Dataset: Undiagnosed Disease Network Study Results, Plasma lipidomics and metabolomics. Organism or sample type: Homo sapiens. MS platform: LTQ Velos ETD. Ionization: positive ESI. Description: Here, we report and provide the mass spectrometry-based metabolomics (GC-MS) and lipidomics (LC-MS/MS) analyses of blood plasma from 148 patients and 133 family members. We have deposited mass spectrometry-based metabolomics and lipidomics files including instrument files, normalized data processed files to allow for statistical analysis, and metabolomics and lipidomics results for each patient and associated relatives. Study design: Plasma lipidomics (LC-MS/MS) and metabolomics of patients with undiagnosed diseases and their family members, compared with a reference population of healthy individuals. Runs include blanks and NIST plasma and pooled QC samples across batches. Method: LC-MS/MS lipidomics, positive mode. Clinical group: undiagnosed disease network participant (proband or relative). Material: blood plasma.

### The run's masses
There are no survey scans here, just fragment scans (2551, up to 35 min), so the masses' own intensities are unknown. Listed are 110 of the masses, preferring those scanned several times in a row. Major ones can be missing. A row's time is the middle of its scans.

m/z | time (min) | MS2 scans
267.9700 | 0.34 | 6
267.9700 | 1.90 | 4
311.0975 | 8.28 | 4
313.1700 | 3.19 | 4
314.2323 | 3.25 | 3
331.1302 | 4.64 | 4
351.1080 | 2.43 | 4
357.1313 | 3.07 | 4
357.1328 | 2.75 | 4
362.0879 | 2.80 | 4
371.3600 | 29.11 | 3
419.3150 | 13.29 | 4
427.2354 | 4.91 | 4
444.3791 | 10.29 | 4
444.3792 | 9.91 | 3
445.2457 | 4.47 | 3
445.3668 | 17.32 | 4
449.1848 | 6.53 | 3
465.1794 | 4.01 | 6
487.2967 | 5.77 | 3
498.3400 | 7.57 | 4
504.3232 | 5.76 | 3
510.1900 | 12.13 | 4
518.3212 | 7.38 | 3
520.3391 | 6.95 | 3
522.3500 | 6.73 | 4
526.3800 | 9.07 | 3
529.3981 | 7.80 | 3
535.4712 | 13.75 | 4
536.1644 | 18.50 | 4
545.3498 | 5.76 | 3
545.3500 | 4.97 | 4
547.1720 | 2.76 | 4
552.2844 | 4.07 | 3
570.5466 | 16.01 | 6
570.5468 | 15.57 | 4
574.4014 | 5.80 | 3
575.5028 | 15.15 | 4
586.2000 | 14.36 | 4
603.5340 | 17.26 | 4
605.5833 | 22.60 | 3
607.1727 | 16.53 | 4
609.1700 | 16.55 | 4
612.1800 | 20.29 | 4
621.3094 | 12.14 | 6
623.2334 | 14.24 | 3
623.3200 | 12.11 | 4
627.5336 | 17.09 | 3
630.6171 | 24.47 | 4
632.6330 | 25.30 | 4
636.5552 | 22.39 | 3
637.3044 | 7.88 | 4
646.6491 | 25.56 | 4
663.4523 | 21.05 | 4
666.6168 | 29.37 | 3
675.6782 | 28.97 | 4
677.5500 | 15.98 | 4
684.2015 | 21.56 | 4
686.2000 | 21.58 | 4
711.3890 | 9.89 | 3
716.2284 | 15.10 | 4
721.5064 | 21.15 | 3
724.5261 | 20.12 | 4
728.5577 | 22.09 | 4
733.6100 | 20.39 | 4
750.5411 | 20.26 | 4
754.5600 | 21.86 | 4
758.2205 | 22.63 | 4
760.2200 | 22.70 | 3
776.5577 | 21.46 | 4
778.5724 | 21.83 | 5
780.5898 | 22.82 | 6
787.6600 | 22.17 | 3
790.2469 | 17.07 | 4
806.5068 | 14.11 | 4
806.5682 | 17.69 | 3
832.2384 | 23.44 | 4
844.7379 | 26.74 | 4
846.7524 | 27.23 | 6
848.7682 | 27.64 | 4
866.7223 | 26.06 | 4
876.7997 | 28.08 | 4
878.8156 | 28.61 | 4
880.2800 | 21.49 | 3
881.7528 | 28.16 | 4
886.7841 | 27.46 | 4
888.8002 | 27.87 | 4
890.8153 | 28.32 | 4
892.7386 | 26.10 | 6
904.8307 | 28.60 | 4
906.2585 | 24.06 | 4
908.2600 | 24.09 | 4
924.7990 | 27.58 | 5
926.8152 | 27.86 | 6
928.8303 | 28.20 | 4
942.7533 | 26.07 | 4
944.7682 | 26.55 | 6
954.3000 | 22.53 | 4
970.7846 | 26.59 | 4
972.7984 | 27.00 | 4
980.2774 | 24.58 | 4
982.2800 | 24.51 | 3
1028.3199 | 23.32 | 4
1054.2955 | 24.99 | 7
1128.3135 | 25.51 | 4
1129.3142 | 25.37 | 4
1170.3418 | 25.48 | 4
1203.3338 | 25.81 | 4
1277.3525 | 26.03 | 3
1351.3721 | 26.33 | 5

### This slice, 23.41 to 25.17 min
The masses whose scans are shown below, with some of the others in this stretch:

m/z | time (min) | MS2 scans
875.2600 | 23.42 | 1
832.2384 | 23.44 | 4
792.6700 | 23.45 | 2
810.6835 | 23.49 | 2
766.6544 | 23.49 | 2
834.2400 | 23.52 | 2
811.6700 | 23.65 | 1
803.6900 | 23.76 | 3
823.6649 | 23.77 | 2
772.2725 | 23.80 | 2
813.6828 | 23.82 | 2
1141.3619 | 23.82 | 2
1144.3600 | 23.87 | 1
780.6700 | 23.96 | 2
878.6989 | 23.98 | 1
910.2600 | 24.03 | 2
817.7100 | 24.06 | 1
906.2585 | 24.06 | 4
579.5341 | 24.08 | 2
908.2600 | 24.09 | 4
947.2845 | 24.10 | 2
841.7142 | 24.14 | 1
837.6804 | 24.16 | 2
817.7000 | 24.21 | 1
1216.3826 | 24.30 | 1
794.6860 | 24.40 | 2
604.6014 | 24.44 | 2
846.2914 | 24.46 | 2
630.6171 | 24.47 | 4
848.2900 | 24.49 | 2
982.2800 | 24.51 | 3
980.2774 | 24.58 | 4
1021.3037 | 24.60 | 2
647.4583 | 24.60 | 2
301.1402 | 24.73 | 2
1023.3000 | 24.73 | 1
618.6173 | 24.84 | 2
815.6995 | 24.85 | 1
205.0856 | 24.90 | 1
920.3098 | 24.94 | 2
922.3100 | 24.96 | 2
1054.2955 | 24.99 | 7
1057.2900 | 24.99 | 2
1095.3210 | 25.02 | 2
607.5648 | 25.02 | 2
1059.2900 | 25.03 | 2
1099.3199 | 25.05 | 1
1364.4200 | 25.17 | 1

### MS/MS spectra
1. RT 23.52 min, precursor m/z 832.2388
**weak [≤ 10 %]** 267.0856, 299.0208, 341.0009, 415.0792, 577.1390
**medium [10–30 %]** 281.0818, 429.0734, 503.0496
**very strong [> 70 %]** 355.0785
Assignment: Likely siloxane background ion. This scan alone may not settle the call. (p = 0.93)

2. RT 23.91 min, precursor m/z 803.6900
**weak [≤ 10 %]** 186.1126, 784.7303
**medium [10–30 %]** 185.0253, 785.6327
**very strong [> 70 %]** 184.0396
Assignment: Ion formula probably C46H94N2O6P+. What was isolated is the M+2 isotope of that ion.

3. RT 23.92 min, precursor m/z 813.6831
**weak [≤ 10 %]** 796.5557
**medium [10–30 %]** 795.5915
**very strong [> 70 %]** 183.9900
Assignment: Ion formula probably C47H94N2O6P+. This scan alone may not settle the call. Some main peaks are unassigned, so the spectrum may be mixed.

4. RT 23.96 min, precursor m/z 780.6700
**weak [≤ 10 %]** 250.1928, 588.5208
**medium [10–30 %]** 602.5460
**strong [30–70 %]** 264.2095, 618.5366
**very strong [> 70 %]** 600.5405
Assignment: Composition C47H90NO7+; not identified further. This scan alone may not settle the call. Some main peaks are unassigned, so the spectrum may be mixed.

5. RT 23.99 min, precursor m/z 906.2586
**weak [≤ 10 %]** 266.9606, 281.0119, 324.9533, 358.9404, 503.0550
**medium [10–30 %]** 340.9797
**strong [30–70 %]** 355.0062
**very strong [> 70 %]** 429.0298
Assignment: Likely siloxane background ion. This scan alone may not settle the call. (p = 0.93)

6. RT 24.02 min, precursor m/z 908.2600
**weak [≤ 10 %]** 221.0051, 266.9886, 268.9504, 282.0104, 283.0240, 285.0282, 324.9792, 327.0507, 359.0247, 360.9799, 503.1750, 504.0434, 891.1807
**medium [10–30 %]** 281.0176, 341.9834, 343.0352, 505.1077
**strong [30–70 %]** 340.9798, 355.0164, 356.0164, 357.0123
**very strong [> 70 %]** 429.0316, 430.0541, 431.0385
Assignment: Likely siloxane background ion. This scan alone may not settle the call. (p = 0.93)

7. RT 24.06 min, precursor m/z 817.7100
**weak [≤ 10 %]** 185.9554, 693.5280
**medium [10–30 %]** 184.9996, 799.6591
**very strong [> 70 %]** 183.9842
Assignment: Ion formula probably C47H98N2O6P+. This scan alone may not settle the call. Some main peaks are unassigned, so the spectrum may be mixed.

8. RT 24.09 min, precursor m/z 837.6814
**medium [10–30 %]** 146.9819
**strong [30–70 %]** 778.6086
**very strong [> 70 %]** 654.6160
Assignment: Probably SM 42:1;O2, C47H95N2O6P, as [M+Na]+. (p = 0.83).
Peak assignments: m/z 146.9819 C2H5NaO4P+; m/z 778.6086 C44H86NNaO6P+ loss of C3H9N

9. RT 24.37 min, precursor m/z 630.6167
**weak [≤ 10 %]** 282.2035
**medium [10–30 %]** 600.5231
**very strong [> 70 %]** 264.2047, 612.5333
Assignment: Ion formula probably C42H80NO2+. This scan alone may not settle the call. Some main peaks are unassigned, so the spectrum may be mixed.

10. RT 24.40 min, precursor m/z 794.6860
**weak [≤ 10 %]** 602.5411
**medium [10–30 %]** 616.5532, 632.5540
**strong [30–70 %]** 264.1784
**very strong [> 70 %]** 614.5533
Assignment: Composition C48H92NO7+; not identified further. This scan alone may not settle the call.

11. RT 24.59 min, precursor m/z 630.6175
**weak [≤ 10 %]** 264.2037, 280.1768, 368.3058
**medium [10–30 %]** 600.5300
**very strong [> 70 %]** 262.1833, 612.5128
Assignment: Composition C42H80NO2+; not identified further. This scan alone may not settle the call. Some main peaks are unassigned, so the spectrum may be mixed.

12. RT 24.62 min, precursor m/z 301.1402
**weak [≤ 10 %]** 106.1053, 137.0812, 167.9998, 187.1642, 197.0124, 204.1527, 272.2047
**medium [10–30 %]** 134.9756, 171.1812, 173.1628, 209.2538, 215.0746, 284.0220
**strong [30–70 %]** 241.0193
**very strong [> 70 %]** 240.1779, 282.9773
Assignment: Composition C16H22NaO4+; not identified further. This ion alone may not settle the call. Some main peaks are unassigned, so the spectrum may be mixed.

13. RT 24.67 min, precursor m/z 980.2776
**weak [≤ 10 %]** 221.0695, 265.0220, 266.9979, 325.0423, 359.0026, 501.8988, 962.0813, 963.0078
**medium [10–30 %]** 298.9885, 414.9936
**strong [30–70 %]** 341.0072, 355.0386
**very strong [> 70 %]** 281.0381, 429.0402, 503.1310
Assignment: Likely siloxane background ion. This scan alone may not settle the call. (p = 0.93)

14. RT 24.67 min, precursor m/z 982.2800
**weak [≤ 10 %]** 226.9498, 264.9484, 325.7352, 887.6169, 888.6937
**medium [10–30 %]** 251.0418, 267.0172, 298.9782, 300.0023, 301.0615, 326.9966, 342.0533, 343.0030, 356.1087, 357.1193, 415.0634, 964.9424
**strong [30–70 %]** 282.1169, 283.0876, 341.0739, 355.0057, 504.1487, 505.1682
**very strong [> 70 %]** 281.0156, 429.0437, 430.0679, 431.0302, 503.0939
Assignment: Ion formula probably C43H52NO25+. This scan alone may not settle the call. (p = 0.75).
Peak assignments: m/z 251.0418 C11H9NO6+•; m/z 281.0156 C11H7NO8+•; m/z 341.0739 C14H15NO9+•; m/z 343.0030 C8H9NO14+•; m/z 356.1087 C16H20O9+•; m/z 357.1193 C16H21O9+; m/z 429.0437 C20H13O11+; m/z 430.0679 C9H20NO18+; m/z 431.0302 C12H15O17+; m/z 504.1487 C24H26NO11+

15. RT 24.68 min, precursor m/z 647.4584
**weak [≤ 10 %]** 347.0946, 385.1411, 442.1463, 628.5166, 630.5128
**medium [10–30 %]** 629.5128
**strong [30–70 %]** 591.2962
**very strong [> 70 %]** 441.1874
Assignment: Composition C42H64O3P+; not identified further. This scan alone may not settle the call. Some main peaks are unassigned, so the spectrum may be mixed.

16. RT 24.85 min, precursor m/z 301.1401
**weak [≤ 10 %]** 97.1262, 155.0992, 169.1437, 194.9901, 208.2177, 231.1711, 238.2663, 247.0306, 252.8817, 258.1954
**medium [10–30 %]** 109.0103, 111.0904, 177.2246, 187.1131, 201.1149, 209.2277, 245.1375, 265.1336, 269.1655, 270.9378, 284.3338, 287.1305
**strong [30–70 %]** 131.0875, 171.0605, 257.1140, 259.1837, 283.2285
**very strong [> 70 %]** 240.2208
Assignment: Composition C16H22NaO4+; not identified further. This ion alone may not settle the call.

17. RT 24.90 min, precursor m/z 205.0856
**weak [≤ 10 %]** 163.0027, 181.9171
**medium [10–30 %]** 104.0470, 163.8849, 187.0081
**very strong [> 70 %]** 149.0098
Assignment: Composition C12H13O3+; not identified further. This scan alone may not settle the call. Some main peaks are unassigned, so the spectrum may be mixed.

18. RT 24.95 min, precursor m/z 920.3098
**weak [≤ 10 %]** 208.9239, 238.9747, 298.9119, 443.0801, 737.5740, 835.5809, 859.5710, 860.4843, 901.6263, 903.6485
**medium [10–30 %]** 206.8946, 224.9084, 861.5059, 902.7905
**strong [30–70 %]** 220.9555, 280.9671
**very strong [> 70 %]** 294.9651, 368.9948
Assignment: Likely siloxane background ion. This scan alone may not settle the call. (p = 0.93)

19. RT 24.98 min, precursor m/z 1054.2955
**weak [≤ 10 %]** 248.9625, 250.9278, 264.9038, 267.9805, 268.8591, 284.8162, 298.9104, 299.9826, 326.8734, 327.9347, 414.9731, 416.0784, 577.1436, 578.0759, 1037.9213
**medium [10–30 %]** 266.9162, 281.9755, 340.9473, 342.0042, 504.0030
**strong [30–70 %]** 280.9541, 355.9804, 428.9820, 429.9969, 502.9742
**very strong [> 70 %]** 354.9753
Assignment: Likely siloxane background ion. This scan alone may not settle the call. (p = 0.93)

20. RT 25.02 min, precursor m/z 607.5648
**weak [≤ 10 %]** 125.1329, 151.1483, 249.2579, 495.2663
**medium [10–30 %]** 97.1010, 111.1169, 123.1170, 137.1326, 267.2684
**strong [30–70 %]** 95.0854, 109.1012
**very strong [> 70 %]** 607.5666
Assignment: Composition C39H75O4+; not identified further. (p = 1.00).
Peak assignments: m/z 95.0854 C7H11+; m/z 97.1010 C7H13+; m/z 109.1012 C8H13+; m/z 111.1169 C8H15+; m/z 123.1170 C9H15+; m/z 125.1329 C9H17+; m/z 137.1326 C10H17+; m/z 151.1483 C11H19+; m/z 249.2579 C18H33+; m/z 267.2684 C18H35O+; m/z 607.5666 precursor

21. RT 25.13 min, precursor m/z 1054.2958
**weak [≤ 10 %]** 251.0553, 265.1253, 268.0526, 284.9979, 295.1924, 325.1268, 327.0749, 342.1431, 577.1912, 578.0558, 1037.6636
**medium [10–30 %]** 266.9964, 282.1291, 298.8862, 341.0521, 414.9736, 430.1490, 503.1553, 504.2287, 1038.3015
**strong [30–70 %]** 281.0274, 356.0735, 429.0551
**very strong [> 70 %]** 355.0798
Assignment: Likely siloxane background ion. This scan alone may not settle the call. (p = 0.93)

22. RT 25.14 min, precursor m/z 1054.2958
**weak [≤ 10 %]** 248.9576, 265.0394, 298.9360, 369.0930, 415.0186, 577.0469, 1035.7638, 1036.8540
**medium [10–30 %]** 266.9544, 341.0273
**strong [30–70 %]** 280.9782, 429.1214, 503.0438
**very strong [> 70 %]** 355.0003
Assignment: Likely siloxane background ion. This scan alone may not settle the call. (p = 0.93)

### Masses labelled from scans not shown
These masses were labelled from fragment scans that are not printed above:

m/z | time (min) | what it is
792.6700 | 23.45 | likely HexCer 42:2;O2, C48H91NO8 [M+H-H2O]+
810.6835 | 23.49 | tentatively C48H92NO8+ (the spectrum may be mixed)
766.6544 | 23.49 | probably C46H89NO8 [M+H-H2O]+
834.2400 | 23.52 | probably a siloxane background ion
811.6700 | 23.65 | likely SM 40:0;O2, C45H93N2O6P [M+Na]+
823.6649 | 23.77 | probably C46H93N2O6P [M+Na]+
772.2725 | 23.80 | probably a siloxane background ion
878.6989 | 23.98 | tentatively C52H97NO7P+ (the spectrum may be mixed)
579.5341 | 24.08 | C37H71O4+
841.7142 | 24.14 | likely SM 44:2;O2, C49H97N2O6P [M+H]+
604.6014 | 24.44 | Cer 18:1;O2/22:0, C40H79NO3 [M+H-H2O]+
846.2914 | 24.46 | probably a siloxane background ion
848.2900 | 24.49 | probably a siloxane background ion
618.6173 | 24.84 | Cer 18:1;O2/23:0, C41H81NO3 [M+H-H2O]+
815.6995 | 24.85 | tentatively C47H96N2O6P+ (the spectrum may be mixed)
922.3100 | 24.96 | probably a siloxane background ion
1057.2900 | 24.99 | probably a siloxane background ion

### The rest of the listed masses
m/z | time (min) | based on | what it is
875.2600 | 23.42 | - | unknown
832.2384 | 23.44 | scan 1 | probably a siloxane background ion
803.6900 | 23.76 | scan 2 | perhaps an isotope peak of C46H94N2O6P+
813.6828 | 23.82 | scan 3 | tentatively C47H94N2O6P+ (the spectrum may be mixed)
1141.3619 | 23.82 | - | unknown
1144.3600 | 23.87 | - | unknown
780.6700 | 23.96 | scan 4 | probably C47H90NO7+ (the spectrum may be mixed)
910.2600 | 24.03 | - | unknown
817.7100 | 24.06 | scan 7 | tentatively C47H98N2O6P+ (the spectrum may be mixed)
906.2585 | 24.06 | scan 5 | probably a siloxane background ion
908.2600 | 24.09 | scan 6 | probably a siloxane background ion
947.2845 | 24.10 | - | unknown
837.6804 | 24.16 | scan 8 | likely SM 42:1;O2, C47H95N2O6P [M+Na]+
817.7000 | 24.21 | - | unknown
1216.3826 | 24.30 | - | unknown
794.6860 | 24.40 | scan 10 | probably C48H92NO7+
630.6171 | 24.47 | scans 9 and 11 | tentatively C42H80NO2+ (the spectrum may be mixed)
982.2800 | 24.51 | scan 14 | tentatively C43H52NO25+
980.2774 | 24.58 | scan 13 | probably a siloxane background ion
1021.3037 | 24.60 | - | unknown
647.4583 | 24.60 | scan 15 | probably C42H64O3P+ (the spectrum may be mixed)
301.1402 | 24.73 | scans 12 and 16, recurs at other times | probably C16H22NaO4+ (the spectrum may be mixed) (perhaps background, or a peak's tail)
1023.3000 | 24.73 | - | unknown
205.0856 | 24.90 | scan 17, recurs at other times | probably C12H13O3+ (the spectrum may be mixed) (perhaps background, or a peak's tail)
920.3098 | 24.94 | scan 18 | probably a siloxane background ion
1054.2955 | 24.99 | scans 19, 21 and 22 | probably a siloxane background ion
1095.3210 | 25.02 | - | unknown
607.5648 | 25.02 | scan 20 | C39H75O4+
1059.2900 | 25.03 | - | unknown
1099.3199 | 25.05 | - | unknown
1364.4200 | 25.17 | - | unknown